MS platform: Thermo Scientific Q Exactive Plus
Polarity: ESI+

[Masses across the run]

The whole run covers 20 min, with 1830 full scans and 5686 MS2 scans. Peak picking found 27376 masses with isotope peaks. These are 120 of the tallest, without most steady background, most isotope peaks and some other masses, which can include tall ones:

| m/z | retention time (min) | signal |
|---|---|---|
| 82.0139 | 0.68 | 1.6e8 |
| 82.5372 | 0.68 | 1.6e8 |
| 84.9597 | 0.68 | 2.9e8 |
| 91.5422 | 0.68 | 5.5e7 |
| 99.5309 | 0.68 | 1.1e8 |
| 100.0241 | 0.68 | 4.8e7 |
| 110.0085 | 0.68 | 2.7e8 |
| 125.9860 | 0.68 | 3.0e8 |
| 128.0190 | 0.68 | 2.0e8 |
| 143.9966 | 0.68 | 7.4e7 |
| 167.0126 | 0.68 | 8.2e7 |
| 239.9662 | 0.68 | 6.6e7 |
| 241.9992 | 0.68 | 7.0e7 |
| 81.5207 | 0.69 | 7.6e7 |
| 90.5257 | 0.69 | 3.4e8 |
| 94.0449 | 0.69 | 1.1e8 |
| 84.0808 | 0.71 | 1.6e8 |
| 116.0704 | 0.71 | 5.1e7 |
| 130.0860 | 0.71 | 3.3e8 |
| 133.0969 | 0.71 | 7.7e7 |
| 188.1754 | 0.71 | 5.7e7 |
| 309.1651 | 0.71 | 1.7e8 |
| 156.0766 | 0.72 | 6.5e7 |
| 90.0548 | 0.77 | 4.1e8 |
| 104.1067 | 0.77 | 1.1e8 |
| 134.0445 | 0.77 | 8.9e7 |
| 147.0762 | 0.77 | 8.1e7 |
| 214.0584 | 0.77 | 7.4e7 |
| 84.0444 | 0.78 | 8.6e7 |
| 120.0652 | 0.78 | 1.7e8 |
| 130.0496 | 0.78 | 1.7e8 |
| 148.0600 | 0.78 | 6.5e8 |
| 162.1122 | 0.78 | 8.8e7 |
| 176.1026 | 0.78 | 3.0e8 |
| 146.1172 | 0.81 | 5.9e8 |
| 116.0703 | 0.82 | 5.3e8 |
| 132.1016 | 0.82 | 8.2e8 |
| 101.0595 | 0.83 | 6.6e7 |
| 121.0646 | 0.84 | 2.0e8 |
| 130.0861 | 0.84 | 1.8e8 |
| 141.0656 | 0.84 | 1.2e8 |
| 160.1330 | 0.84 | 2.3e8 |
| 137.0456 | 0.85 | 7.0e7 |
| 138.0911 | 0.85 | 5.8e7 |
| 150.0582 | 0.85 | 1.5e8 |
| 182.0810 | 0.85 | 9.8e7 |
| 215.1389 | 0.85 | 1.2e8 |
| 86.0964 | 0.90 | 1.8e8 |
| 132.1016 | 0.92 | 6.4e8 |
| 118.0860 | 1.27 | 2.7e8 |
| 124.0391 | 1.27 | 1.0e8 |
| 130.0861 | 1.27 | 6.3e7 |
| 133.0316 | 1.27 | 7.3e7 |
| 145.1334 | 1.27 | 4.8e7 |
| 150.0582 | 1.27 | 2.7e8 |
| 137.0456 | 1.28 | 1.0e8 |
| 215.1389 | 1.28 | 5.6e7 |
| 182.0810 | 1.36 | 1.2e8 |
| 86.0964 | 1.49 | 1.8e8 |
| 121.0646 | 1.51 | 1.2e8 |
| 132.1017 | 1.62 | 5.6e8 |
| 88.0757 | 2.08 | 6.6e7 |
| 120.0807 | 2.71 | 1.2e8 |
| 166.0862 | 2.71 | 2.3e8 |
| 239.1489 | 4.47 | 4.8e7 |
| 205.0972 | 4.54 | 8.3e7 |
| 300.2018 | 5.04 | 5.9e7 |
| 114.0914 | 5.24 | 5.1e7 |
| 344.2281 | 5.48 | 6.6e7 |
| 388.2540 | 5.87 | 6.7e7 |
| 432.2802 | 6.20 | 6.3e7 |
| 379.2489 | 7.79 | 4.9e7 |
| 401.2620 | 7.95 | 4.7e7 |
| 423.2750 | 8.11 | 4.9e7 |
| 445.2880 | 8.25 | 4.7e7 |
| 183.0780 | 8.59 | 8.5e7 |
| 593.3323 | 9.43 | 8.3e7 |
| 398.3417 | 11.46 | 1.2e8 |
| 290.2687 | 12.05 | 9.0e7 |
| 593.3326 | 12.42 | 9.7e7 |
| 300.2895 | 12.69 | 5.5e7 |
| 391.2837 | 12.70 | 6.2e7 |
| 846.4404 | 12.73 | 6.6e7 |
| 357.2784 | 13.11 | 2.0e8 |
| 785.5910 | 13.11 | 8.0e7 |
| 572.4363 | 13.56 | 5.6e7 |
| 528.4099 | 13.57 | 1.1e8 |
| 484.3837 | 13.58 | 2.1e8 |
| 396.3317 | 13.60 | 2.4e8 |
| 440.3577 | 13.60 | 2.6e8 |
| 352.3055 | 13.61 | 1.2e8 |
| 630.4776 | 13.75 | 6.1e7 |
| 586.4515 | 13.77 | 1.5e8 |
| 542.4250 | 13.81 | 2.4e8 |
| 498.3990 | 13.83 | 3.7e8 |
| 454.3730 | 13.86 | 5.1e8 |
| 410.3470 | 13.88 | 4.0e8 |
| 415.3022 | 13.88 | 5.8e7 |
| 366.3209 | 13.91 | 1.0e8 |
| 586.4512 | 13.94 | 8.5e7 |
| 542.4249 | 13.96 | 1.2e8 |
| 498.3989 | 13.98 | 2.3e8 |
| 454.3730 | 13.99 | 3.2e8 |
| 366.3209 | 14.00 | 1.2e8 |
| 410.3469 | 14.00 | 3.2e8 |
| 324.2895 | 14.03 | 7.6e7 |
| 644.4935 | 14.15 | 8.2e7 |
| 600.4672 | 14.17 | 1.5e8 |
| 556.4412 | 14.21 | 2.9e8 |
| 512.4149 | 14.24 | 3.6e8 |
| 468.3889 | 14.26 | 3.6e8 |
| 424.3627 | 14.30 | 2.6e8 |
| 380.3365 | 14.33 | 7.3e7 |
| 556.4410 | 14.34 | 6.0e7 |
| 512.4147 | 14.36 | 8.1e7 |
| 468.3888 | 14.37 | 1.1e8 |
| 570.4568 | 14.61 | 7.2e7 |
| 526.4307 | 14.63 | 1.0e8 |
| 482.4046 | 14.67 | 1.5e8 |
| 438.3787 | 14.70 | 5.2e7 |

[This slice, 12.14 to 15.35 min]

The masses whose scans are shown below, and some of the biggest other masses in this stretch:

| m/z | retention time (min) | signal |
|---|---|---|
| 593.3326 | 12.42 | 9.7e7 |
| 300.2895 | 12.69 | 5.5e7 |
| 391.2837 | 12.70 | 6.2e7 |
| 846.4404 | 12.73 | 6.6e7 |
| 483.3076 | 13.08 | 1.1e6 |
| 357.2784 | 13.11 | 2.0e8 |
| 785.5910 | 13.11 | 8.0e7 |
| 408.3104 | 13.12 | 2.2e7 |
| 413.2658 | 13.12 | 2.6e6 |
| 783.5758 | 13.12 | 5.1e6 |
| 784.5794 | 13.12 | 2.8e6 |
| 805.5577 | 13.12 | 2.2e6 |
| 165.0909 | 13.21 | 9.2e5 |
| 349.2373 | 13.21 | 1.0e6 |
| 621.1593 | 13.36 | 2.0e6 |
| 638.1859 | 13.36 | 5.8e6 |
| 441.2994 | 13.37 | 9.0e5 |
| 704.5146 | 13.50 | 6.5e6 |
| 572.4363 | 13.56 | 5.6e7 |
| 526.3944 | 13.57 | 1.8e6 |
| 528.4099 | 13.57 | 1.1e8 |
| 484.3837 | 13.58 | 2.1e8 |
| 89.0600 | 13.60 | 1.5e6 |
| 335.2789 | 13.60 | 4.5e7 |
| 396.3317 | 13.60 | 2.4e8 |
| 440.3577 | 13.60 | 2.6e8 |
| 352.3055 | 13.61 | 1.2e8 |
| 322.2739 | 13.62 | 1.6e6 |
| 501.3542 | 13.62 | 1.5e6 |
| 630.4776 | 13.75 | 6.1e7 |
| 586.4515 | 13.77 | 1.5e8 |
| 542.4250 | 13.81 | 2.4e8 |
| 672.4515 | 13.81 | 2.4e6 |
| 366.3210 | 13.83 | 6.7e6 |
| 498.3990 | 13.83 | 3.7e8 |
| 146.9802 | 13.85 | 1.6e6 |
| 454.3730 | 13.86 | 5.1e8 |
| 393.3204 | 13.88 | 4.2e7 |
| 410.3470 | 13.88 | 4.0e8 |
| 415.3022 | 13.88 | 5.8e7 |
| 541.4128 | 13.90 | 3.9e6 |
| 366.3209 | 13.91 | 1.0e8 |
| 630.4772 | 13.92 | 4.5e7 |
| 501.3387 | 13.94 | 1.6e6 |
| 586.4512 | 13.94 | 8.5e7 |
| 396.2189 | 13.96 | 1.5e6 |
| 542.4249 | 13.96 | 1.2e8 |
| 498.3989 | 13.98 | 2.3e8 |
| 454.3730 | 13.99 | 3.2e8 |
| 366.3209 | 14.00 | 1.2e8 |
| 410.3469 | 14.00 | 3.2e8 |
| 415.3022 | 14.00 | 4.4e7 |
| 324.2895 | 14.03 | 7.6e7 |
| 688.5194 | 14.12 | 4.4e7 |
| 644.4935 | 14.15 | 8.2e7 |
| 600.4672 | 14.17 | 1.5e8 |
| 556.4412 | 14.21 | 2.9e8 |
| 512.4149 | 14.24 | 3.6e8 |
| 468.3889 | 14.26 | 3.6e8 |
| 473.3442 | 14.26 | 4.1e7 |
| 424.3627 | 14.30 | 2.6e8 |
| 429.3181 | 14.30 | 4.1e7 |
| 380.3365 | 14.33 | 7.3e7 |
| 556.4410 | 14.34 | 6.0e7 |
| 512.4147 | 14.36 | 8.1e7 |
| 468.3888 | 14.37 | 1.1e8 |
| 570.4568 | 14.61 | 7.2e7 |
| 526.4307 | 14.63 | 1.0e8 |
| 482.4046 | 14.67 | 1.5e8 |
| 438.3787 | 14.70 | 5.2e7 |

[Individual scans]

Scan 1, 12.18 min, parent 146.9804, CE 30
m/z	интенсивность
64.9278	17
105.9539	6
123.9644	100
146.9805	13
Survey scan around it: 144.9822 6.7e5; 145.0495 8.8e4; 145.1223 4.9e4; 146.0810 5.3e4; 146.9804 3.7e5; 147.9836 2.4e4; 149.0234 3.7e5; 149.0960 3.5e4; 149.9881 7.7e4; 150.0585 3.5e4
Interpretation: Reads as magnesium adduct ion (MgC2H4N2O2Cl+).

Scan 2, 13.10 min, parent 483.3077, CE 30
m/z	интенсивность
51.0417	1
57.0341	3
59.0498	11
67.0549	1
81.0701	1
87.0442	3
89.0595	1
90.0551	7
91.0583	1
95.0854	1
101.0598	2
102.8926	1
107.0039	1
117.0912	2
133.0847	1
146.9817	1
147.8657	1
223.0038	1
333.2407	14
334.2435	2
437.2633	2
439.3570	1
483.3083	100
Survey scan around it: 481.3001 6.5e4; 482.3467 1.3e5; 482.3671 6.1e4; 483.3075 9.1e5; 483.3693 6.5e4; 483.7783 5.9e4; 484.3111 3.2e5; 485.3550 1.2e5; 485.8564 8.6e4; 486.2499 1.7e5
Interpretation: Ion formula probably C28H44NaO5+. Another ion of the same compound would help confirm this.
Peak assignments: 483.3083: C28H44NaO5+ precursor; 333.2407: C19H34NaO3+; 117.0912: C6H13O2+; 101.0598: C5H9O2+; 95.0854: C7H11+; 87.0442: C4H7O2+; 81.0701: C6H9+; 67.0549: C5H7+; 59.0498: C3H7O+; 57.0341: C3H5O+

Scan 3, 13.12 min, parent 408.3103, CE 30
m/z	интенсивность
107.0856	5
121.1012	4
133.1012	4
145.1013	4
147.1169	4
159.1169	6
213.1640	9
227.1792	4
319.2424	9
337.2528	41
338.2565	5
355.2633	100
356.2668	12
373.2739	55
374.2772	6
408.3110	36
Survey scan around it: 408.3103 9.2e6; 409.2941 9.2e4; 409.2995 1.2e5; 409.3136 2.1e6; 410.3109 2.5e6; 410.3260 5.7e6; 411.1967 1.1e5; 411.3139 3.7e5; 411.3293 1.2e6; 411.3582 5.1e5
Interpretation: [M+NH4]+ of C24H38O4; a weak lead is 7alpha-hydroxy-3-oxo-5beta-cholan-24-oate, CC(CCC(=O)O)C1CCC2C3C(O)CC4CC(=O)CCC4(C)C3CCC12C or something close to it. Likely class: Steroids and steroid derivatives.
Peak assignments: 408.3110: C24H42NO4+ precursor; 373.2739: C24H37O3+; 355.2633: C24H35O2+; 337.2528: C24H33O+; 319.2424: C24H31+; 213.1640: C16H21+; 159.1169: C12H15+; 147.1169: C11H15+; 145.1013: C11H13+; 121.1012: C9H13+; 107.0856: C8H11+

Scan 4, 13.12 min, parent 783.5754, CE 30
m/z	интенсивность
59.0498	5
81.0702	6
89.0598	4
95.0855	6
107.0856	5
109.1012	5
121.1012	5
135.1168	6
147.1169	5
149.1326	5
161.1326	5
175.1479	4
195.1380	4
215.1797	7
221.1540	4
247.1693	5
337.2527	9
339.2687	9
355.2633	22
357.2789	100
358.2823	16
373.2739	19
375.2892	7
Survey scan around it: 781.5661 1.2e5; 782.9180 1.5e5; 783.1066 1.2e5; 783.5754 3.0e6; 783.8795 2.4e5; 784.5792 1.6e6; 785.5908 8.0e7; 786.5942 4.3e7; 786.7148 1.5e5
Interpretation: [M+H]+ of C48H78O8; a weak lead is CC(CCC(=O)O)C1CCC2C3C(O)CC4CC(OC(=O)CCC(C)C5CCC6C7C(O)CC8CC(O)CCC8(C)C7CC(O)C56C)CCC4(C)C3CCC12C or something close to it.
Possible structures for C48H78O8 [M+H]+ (probability): CC(CCC(=O)O)C1CCC2C3C(O)CC4CC(OC(=O)CCC(C)C5CCC6C7C(O)CC8CC(O)CCC8(C)C7CC(O)C56C)CCC4(C)C3CCC12C 38%; CC(CCC(=O)OC1CCC2(C)C(C1)CC(O)C1C2CC(O)C2(C)C(C(C)CCC(=O)O)CCC12)C1CCC2C3CCC4CC(O)CCC4(C)C3CC(O)C12C 10%; CC(CCC(=O)OC1CCC2(C)C(C1)CC(O)C1C2CC(O)C2(C)C(C(C)CCC(=O)O)CCC12)C1CCC2C3C(O)CC4CC(O)CCC4(C)C3CCC12C 7%; none of these 45%
Peak assignments: 375.2892: C24H39O3+; 373.2739: C24H37O3+; 357.2789: C24H37O2+; 355.2633: C24H35O2+; 339.2687: C24H35O+; 337.2527: C24H33O+; 247.1693: C16H23O2+; 221.1540: C14H21O2+; 215.1797: C16H23+; 195.1380: C12H19O2+; 175.1479: C13H19+; 161.1326: C12H17+; 149.1326: C11H17+; 147.1169: C11H15+; 135.1168: C10H15+; 121.1012: C9H13+; 109.1012: C8H13+; 107.0856: C8H11+; 95.0855: C7H11+; 81.0702: C6H9+; 59.0498: C3H7O+

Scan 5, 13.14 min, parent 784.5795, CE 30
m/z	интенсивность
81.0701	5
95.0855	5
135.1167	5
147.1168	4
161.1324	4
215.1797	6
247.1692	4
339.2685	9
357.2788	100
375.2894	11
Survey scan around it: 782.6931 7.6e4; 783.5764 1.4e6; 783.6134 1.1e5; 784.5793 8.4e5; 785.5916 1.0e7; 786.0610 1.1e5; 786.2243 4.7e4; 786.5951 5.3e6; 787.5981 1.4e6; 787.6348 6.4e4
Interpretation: [M+H]+ of C48H78O8; a weak lead is CC(CCC(=O)O)C1CCC2C3C(O)CC4CC(OC(=O)CCC(C)C5CCC6C7C(O)CC8CC(O)CCC8(C)C7CC(O)C56C)CCC4(C)C3CCC12C or something close to it. What was isolated is the M+1 isotope of that ion.

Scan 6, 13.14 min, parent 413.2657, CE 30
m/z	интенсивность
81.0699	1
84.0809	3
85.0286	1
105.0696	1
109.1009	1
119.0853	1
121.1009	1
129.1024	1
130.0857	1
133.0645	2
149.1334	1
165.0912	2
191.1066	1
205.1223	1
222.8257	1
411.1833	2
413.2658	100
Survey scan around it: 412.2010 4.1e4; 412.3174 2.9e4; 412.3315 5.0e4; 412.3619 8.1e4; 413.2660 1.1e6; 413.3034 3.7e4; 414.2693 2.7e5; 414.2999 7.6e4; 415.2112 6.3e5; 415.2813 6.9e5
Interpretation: Comes out with scan 3, and the two masses fit one molecule, C24H38O4, as [M+NH4]+ there and [M+Na]+ here. From this scan alone: Low-mass fragments fit 129.1024 C6H13N2O+, 121.1009 C9H13+, 119.0853 C9H11+, 109.1009 C8H13+, 105.0696 C8H9+, 85.0286 C4H5O2+, 84.0809 C5H10N+, 81.0699 C6H9+. No formula scored well. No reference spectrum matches.

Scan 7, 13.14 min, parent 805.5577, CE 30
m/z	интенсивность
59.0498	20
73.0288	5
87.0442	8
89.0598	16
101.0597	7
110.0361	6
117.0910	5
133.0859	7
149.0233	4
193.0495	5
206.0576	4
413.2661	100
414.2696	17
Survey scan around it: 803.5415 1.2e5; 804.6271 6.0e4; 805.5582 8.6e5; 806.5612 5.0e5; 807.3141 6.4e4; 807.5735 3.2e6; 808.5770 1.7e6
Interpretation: Comes out with scan 4, and together they fit one molecule, C48H78O8, as [M+H]+ there and [M+Na]+ here. [M+Na]+ of C48H78O8; a weak lead is CC(CCC(=O)O)C1CCC2C3C(O)CC4CC(OC(=O)CCC(C)C5CCC6C7C(O)CC8CC(O)CCC8(C)C7CC(O)C56C)CCC4(C)C3CCC12C or something close to it. Another ion of the same compound would help confirm this.
Peak assignments: 413.2661: C24H38NaO4+; 193.0495: C10H9O4+; 149.0233: C8H5O3+; 117.0910: C6H13O2+; 101.0597: C5H9O2+; 87.0442: C4H7O2+; 73.0288: C3H5O2+; 59.0498: C3H7O+

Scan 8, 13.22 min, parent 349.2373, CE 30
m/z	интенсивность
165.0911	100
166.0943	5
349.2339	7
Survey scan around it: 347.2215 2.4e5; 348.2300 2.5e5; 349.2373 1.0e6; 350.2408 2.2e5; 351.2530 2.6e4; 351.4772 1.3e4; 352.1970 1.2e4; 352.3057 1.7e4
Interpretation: Ion formula probably C21H33O4+.
Peak assignments: 349.2339: C21H33O4+ precursor; 165.0911: C10H13O2+

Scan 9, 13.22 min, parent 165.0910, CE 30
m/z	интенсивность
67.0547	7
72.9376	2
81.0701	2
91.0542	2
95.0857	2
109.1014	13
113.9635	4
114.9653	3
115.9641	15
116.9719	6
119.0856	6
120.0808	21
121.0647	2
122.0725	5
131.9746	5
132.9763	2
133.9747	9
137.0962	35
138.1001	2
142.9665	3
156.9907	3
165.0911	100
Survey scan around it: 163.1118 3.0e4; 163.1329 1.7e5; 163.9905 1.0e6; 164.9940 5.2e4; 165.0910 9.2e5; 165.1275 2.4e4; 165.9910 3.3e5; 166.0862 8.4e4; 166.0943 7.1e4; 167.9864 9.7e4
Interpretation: Neutral losses: CO to 137.0962, CH2O2 to 119.0856. Low-mass fragments fit 137.0962 C9H13O+, 120.0808 C8H10N+, 119.0856 C9H11+, 109.1014 C8H13+, 95.0857 C7H11+, 81.0701 C6H9+, 67.0547 C5H7+. No formula scored well. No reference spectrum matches.

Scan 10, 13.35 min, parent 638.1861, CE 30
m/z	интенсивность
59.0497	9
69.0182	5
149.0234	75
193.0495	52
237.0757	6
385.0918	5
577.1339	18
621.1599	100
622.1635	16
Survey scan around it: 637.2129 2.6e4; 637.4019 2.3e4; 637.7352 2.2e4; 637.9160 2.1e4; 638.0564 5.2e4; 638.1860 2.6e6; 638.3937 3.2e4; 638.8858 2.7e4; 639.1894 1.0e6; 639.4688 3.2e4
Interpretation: Ion C32H32NO13+, likely [M+NH4]+ of C32H28O13; structure open.
Possible structures for C32H28O13 [M+NH4]+ (probability): O=C1OCCOCCOC(=O)c2ccc(cc2)C(=O)OCCOC(=O)c2ccc(cc2)C(=O)OCCOC(=O)c2ccc1cc2 49%; none of these 51%
Peak assignments: 621.1599: C32H29O13+; 577.1339: C30H25O12+; 385.0918: C20H17O8+; 237.0757: C12H13O5+; 193.0495: C10H9O4+; 149.0234: C8H5O3+; 59.0497: C3H7O+

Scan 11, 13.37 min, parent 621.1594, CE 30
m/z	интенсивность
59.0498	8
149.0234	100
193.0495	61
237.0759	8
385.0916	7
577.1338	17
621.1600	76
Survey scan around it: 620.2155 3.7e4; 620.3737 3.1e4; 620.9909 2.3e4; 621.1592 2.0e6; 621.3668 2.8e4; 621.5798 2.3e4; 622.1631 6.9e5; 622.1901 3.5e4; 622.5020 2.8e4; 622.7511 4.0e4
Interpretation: Elutes with scan 10, and the two masses fit one molecule, C32H28O13, as [M+NH4]+ there and [M+H]+ here. Tentatively O=C1OCCOCCOC(=O)c2ccc(cc2)C(=O)OCCOC(=O)c2ccc(cc2)C(=O)OCCOC(=O)c2ccc1cc2 (C32H28O13, [M+H]+).
Possible structures for C32H28O13 [M+H]+ (probability): O=C1OCCOCCOC(=O)c2ccc(cc2)C(=O)OCCOC(=O)c2ccc(cc2)C(=O)OCCOC(=O)c2ccc1cc2 55%; none of these 45%
Peak assignments: 621.1600: C32H29O13+ precursor; 577.1338: C30H25O12+; 385.0916: C20H17O8+; 237.0759: C12H13O5+; 193.0495: C10H9O4+; 149.0234: C8H5O3+; 59.0498: C3H7O+

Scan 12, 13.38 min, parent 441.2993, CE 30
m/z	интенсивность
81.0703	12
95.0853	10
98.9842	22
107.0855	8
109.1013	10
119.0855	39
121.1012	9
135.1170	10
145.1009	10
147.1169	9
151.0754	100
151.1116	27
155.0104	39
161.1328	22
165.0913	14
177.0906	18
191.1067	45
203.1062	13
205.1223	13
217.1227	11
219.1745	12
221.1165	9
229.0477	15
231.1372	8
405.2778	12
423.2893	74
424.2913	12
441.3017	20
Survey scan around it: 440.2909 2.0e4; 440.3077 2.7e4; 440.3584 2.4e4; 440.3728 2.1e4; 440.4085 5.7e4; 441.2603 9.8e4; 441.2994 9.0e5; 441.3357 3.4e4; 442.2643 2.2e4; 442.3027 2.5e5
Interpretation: Ion formula probably C28H41O4+. The call may need more than this one scan.
Peak assignments: 441.3017: C28H41O4+ precursor; 423.2893: C28H39O3+; 405.2778: C28H37O2+; 231.1372: C15H19O2+; 221.1165: C13H17O3+; 219.1745: C15H23O+; 217.1227: C14H17O2+; 205.1223: C13H17O2+; 203.1062: C13H15O2+; 191.1067: C12H15O2+; 177.0906: C11H13O2+; 165.0913: C10H13O2+; 161.1328: C12H17+; 151.1116: C10H15O+; 151.0754: C9H11O2+; 147.1169: C11H15+; 145.1009: C11H13+; 135.1170: C10H15+; 121.1012: C9H13+; 119.0855: C9H11+; 109.1013: C8H13+; 107.0855: C8H11+; 95.0853: C7H11+; 81.0703: C6H9+

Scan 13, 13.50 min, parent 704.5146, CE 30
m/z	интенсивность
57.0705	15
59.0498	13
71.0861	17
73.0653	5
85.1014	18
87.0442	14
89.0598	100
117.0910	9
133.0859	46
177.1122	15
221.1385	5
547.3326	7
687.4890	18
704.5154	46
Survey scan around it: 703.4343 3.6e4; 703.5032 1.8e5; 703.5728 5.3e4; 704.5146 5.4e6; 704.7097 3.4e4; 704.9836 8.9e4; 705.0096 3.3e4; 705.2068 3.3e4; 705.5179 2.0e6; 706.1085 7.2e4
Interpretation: [M+NH4]+ of C34H70O13; a weak lead is CCCCCCCCCCOCCOCCOCCOCCOCCOCCOCCOCCOCCOCCOCCOCCO or something close to it. Likely class: Organooxygen compounds.
Peak assignments: 704.5154: C34H74NO13+ precursor; 687.4890: C34H71O13+; 547.3326: C24H51O13+; 221.1385: C10H21O5+; 177.1122: C8H17O4+; 117.0910: C6H13O2+; 89.0598: C4H9O2+; 87.0442: C4H7O2+; 85.1014: C6H13+; 73.0653: C4H9O+; 71.0861: C5H11+; 59.0498: C3H7O+; 57.0705: C4H9+

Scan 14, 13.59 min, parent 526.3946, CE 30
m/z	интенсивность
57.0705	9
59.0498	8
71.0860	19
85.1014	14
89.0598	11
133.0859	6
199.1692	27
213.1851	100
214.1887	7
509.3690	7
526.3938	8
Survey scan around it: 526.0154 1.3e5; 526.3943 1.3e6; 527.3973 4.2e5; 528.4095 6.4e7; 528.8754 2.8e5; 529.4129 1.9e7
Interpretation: Ion formula probably C26H56NO9+. The call may need more than this one scan.
Possible structures for C26H52O9 [M+NH4]+ (probability): CCCCCCCCCCCC(=O)OCCOCCOCCOCCOCCOCCOCCO 47%; none of these 53%
Peak assignments: 526.3938: C26H56NO9+ precursor; 509.3690: C26H53O9+; 213.1851: C13H25O2+; 199.1692: C12H23O2+; 89.0598: C4H9O2+; 85.1014: C6H13+; 71.0860: C5H11+; 59.0498: C3H7O+; 57.0705: C4H9+

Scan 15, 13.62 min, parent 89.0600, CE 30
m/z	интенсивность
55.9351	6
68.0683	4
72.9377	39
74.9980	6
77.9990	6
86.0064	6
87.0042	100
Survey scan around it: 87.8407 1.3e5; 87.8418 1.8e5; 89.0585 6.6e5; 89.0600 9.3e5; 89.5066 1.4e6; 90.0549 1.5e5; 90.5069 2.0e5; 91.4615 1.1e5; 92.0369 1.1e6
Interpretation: Composition C4H9O2+; not identified further. This scan alone may not settle the call. Much of the strong signal is not assigned to this ion. The spectrum may be mixed.

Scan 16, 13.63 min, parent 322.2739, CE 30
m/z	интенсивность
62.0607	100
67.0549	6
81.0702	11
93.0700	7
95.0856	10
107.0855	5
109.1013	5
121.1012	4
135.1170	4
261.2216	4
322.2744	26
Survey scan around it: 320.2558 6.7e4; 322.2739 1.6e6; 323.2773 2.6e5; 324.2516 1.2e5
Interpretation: A weak lead: NAE 18:3, C20H35NO2, [M+H]+.
Peak assignments: 322.2744: C20H36NO2+ precursor; 261.2216: C18H29O+; 135.1170: C10H15+; 121.1012: C9H13+; 109.1013: C8H13+; 107.0855: C8H11+; 95.0856: C7H11+; 93.0700: C7H9+; 81.0702: C6H9+; 67.0549: C5H7+; 62.0607: C2H8NO+

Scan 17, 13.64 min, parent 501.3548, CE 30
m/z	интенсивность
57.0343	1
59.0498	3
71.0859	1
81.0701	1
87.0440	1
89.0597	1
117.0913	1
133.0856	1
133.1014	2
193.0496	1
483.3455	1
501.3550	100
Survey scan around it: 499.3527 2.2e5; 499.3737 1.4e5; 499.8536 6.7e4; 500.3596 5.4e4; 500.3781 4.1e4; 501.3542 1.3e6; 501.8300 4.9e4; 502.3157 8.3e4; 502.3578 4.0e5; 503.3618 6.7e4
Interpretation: Neutral losses: H2O to 483.3455. Low-mass fragments fit 117.0913 C6H13O2+, 89.0597 C4H9O2+, 87.0440 C4H7O2+, 81.0701 C6H9+, 71.0859 C5H11+, 59.0498 C3H7O+. Tentative formulas, best first: C26H49N2O7+, score 0.14. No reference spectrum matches.

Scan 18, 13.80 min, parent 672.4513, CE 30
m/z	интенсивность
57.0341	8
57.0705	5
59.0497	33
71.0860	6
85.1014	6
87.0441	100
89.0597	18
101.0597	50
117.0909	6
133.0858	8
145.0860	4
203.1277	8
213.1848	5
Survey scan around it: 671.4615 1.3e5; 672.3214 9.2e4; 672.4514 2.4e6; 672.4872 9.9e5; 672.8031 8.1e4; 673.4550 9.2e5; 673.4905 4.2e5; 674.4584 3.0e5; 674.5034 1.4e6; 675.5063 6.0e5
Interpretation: Tentative formulas, best first: C32H66NO13+, score 0.77. If right, neutral C32H62O13, [M+NH4]+. Under C32H66NO13+: fragments: 213.1848 C13H25O2+, 203.1277 C10H19O4+, 145.0860 C7H13O3+, 117.0909 C6H13O2+, 101.0597 C5H9O2+, 89.0597 C4H9O2+, 87.0441 C4H7O2+, 85.1014 C6H13+, 71.0860 C5H11+, 59.0497 C3H7O+, 57.0705 C4H9+, 57.0341 C3H5O+. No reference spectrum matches.

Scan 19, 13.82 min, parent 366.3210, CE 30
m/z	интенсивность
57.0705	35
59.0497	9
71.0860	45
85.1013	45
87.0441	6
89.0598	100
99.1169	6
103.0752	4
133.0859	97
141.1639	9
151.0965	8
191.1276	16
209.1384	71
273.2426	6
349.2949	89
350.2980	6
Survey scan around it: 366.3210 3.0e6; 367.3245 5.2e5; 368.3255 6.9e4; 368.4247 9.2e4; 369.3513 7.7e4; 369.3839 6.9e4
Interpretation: Ion C19H44NO5+, likely [M+NH4]+ of C19H40O5; structure open. Likely class: Organooxygen compounds.
Possible structures for C19H40O5 [M+NH4]+ (probability): CCCCCCCCCCOCC(C)OCCOCCOCCO (in silico) 6%; CCCCCCCCCCOCCCOCCOCCOCCO (in silico) 5%; none of these 89%
Peak assignments: 349.2949: C19H41O5+; 273.2426: C16H33O3+; 209.1384: C9H21O5+; 191.1276: C9H19O4+; 151.0965: C6H15O4+; 141.1639: C10H21+; 103.0752: C5H11O2+; 99.1169: C7H15+; 87.0441: C4H7O2+; 85.1013: C6H13+; 71.0860: C5H11+; 59.0497: C3H7O+; 57.0705: C4H9+

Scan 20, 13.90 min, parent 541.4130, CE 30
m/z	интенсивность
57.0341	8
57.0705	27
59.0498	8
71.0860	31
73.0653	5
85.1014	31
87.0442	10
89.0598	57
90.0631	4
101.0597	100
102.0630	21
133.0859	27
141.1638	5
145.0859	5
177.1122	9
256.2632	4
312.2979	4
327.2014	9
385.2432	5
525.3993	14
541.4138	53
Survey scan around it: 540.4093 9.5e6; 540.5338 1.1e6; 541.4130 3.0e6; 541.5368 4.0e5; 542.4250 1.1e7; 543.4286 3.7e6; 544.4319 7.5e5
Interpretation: Low-mass fragments fit 145.0859 C7H13O3+, 141.1638 C10H21+, 101.0597 C5H9O2+, 89.0598 C4H9O2+, 87.0442 C4H7O2+, 85.1014 C6H13+, 71.0860 C5H11+, 59.0498 C3H7O+, 57.0705 C4H9+, 57.0341 C3H5O+. No formula scored well. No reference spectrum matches.

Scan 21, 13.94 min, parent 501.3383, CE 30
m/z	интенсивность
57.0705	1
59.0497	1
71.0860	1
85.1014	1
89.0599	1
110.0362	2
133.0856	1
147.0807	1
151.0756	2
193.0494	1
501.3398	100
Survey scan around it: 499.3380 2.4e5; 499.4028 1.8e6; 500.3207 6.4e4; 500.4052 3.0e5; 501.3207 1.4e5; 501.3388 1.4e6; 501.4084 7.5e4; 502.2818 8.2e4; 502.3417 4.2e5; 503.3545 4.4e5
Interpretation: Ion C25H50NaO8+, likely [M+Na]+ of C25H50O8; structure open. Another ion of the same compound would help confirm this.
Peak assignments: 501.3398: C25H50NaO8+ precursor; 151.0756: C9H11O2+; 147.0807: C10H11O+; 110.0362: C6H6O2+•; 89.0599: C4H9O2+; 85.1014: C6H13+; 71.0860: C5H11+; 59.0497: C3H7O+; 57.0705: C4H9+

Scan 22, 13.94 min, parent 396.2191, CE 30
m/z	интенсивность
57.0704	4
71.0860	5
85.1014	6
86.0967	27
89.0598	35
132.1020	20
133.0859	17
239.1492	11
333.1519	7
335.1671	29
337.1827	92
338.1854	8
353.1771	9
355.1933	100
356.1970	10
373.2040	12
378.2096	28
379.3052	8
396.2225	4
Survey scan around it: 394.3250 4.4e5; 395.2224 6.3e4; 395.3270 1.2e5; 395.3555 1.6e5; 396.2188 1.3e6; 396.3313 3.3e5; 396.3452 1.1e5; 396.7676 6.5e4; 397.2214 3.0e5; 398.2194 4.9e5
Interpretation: Neutral losses: H2O to 378.2096. Low-mass fragments fit 132.1020 C6H14NO2+, 89.0598 C4H9O2+, 86.0967 C5H12N+, 85.1014 C6H13+. No formula scored well. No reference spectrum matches.

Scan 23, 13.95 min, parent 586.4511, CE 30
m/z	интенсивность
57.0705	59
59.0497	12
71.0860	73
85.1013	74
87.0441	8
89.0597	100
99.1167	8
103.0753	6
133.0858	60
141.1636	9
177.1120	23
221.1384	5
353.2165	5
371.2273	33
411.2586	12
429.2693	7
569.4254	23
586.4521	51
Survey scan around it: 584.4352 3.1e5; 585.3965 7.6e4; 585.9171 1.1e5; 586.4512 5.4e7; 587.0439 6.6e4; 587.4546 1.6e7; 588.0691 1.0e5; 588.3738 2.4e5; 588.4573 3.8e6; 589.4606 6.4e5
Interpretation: [M+NH4]+ of C29H60O10; a weak lead is CCCCCCCCCCCOCCOCCOCCOCCOCCOCCOCCOCCOCCO or something close to it. Likely class: Organooxygen compounds.
Peak assignments: 586.4521: C29H64NO10+ precursor; 569.4254: C29H61O10+; 429.2693: C19H41O10+; 371.2273: C16H35O9+; 221.1384: C10H21O5+; 177.1120: C8H17O4+; 141.1636: C10H21+; 103.0753: C5H11O2+; 99.1167: C7H15+; 89.0597: C4H9O2+; 87.0441: C4H7O2+; 85.1013: C6H13+; 71.0860: C5H11+; 59.0497: C3H7O+; 57.0705: C4H9+

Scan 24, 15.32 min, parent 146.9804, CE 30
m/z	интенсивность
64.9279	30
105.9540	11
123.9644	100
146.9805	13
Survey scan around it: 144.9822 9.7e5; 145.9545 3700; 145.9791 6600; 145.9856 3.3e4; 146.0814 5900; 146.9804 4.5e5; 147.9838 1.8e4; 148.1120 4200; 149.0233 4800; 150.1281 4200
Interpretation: Reads as magnesium adduct ion (MgC2H4N2O2Cl+).

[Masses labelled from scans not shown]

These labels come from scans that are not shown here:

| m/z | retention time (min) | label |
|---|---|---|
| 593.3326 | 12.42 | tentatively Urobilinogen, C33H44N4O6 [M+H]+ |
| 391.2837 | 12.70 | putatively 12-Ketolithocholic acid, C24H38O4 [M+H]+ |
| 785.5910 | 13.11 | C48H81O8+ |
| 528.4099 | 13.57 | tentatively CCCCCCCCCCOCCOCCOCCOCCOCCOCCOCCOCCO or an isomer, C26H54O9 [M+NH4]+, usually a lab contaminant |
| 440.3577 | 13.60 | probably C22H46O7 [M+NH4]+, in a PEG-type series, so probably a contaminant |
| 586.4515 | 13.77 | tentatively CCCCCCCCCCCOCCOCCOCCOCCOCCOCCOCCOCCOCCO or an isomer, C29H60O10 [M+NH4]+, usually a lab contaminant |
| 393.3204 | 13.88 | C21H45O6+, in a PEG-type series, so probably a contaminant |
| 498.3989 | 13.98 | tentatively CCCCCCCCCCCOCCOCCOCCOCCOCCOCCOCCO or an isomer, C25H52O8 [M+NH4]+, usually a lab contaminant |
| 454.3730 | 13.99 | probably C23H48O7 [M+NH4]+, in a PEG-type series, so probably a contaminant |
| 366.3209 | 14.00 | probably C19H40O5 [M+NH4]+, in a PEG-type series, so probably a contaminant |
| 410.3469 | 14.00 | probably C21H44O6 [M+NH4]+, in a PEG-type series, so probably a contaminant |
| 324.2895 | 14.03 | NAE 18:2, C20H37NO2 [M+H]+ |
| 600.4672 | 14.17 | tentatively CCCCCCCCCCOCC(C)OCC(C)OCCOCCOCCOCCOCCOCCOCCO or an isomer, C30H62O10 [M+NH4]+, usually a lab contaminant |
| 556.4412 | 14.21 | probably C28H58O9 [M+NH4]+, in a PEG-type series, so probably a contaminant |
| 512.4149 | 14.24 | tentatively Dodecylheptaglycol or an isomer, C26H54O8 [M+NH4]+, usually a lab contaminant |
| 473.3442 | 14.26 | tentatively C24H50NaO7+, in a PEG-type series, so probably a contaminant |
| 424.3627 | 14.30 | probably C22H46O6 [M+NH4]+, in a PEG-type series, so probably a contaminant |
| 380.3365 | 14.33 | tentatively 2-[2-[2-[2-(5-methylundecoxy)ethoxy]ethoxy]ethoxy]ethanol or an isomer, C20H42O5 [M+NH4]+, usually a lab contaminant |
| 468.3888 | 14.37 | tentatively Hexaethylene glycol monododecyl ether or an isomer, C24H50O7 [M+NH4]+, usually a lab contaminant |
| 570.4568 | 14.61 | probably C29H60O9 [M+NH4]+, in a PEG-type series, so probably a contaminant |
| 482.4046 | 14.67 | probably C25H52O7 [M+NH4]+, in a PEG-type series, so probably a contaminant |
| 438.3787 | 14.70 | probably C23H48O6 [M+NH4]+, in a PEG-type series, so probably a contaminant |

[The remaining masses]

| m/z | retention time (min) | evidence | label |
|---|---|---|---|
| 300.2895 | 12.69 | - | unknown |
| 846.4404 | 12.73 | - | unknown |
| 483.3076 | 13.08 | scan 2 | tentatively C28H44NaO5+ |
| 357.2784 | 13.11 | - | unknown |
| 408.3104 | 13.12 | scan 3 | tentatively 7alpha-hydroxy-3-oxo-5beta-cholan-24-oate or an isomer, C24H38O4 [M+NH4]+ |
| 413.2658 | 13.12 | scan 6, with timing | probably [M+Na]+ of the molecule that gives 408.3104 (tentatively 7alpha-hydroxy-3-oxo-5beta-cholan-24-oate or an isomer) |
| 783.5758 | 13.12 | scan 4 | tentatively CC(CCC(=O)O)C1CCC2C3C(O)CC4CC(OC(=O)CCC(C)C5CCC6C7C(O)CC8CC(O)CCC8(C)C7CC(O)C56C)CCC4(C)C3CCC12C or an isomer, C48H78O8 [M+H]+ |
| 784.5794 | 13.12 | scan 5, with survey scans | probably an isotope peak of 783.5758 |
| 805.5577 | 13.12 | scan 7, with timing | probably [M+Na]+ of the molecule that gives 783.5758 (C48H78O8) |
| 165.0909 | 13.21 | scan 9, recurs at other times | unknown (perhaps background, or a peak's tail) |
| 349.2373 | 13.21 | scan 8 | tentatively C21H33O4+ |
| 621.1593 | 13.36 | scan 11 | tentatively O=C1OCCOCCOC(=O)c2ccc(cc2)C(=O)OCCOC(=O)c2ccc(cc2)C(=O)OCCOC(=O)c2ccc1cc2, C32H28O13 [M+H]+, usually a lab contaminant |
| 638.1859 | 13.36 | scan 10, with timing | probably [M+NH4]+ of the molecule that gives 621.1593 (C32H28O13), usually a lab contaminant |
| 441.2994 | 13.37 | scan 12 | tentatively C28H41O4+ |
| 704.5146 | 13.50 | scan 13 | tentatively CCCCCCCCCCOCCOCCOCCOCCOCCOCCOCCOCCOCCOCCOCCOCCO or an isomer, C34H70O13 [M+NH4]+, usually a lab contaminant |
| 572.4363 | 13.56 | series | likely a PEG-type polymer or detergent, in a series 44.026 Da apart in neutral mass |
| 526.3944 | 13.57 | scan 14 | tentatively C26H56NO9+ |
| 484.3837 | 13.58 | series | likely a PEG-type polymer or detergent, in a series 44.026 Da apart in neutral mass |
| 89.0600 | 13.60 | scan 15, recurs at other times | probably C4H9O2+ (the spectrum may be mixed) (perhaps background, or a peak's tail) |
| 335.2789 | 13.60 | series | likely a PEG-type polymer or detergent, in a series 44.026 Da apart in neutral mass |
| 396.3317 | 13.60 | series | likely a PEG-type polymer or detergent, in a series 44.026 Da apart in neutral mass |
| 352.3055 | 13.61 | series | likely a PEG-type polymer or detergent, in a series 44.026 Da apart in neutral mass |
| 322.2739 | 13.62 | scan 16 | tentatively NAE 18:3, C20H35NO2 [M+H]+ |
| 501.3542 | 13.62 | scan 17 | unknown |
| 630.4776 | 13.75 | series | likely a PEG-type polymer or detergent, in a series 44.026 Da apart in neutral mass |
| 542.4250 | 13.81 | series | likely a PEG-type polymer or detergent, in a series 44.026 Da apart in neutral mass |
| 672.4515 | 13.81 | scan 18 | unknown |
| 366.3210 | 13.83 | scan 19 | probably C19H40O5 [M+NH4]+ |
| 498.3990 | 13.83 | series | likely a PEG-type polymer or detergent, in a series 44.026 Da apart in neutral mass |
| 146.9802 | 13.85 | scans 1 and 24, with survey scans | probably an isotope peak of 144.9820 |
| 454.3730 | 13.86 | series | likely a PEG-type polymer or detergent, in a series 44.026 Da apart in neutral mass |
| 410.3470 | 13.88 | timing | probably [M+NH4]+ of the molecule that gives 393.3204 (C21H44O6), in a PEG-type series, so probably a contaminant |
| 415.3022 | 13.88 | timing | probably [M+Na]+ of the molecule that gives 393.3204 (C21H44O6), in a PEG-type series, so probably a contaminant |
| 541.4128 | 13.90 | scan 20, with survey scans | probably an isotope peak of 540.4093 |
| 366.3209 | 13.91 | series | likely a PEG-type polymer or detergent, in a series 44.026 Da apart in neutral mass |
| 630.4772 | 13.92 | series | likely a PEG-type polymer or detergent, in a series 44.026 Da apart in neutral mass |
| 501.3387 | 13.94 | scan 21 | probably C25H50O8 [M+Na]+ |
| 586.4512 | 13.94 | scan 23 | tentatively CCCCCCCCCCCOCCOCCOCCOCCOCCOCCOCCOCCOCCO or an isomer, C29H60O10 [M+NH4]+, usually a lab contaminant |
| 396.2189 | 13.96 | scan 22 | unknown |
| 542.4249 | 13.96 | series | likely a PEG-type polymer or detergent, in a series 44.026 Da apart in neutral mass |
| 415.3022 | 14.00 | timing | probably [M+Na]+ of the molecule that gives 410.3469 (C21H44O6), in a PEG-type series, so probably a contaminant |
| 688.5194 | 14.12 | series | likely a PEG-type polymer or detergent, in a series 44.026 Da apart in neutral mass |
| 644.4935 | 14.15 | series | likely a PEG-type polymer or detergent, in a series 44.026 Da apart in neutral mass |
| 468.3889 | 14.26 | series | likely a PEG-type polymer or detergent, in a series 44.026 Da apart in neutral mass |
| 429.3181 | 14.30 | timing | probably [M+Na]+ of the molecule that gives 424.3627 (C22H46O6), in a PEG-type series, so probably a contaminant |
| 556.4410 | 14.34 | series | likely a PEG-type polymer or detergent, in a series 44.026 Da apart in neutral mass |
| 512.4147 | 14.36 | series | likely a PEG-type polymer or detergent, in a series 44.026 Da apart in neutral mass |
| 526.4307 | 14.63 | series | likely a PEG-type polymer or detergent, in a series 44.026 Da apart in neutral mass |

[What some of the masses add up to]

- At 13.12 min, 2 masses probably come from one molecule, tentatively 7alpha-hydroxy-3-oxo-5beta-cholan-24-oate or an isomer (C24H38O4): 408.3104 [M+NH4]+ and 413.2658 [M+Na]+.
- At 13.12 min, 2 masses probably come from one molecule, tentatively CC(CCC(=O)O)C1CCC2C3C(O)CC4CC(OC(=O)CCC(C)C5CCC6C7C(O)CC8CC(O)CCC8(C)C7CC(O)C56C)CCC4(C)C3CCC12C or an isomer (C48H78O8): 783.5758 [M+H]+ and 805.5577 [M+Na]+.
- At 13.36 min, 2 masses probably come from one molecule, tentatively O=C1OCCOCCOC(=O)c2ccc(cc2)C(=O)OCCOC(=O)c2ccc(cc2)C(=O)OCCOC(=O)c2ccc1cc2 (C32H28O13), usually a lab contaminant: 621.1593 [M+H]+ and 638.1859 [M+NH4]+.
- At 13.88 min, 3 masses probably come from one molecule, C21H44O6, in a PEG-type series, so probably a contaminant: 393.3204 [M+H]+, 415.3022 [M+Na]+ and 410.3470 [M+NH4]+.
- At 14.00 min, 2 masses probably come from one molecule, C21H44O6, in a PEG-type series, so probably a contaminant: 410.3469 [M+NH4]+ and 415.3022 [M+Na]+.
- At 14.30 min, 2 masses probably come from one molecule, C22H46O6, in a PEG-type series, so probably a contaminant: 424.3627 [M+NH4]+ and 429.3181 [M+Na]+.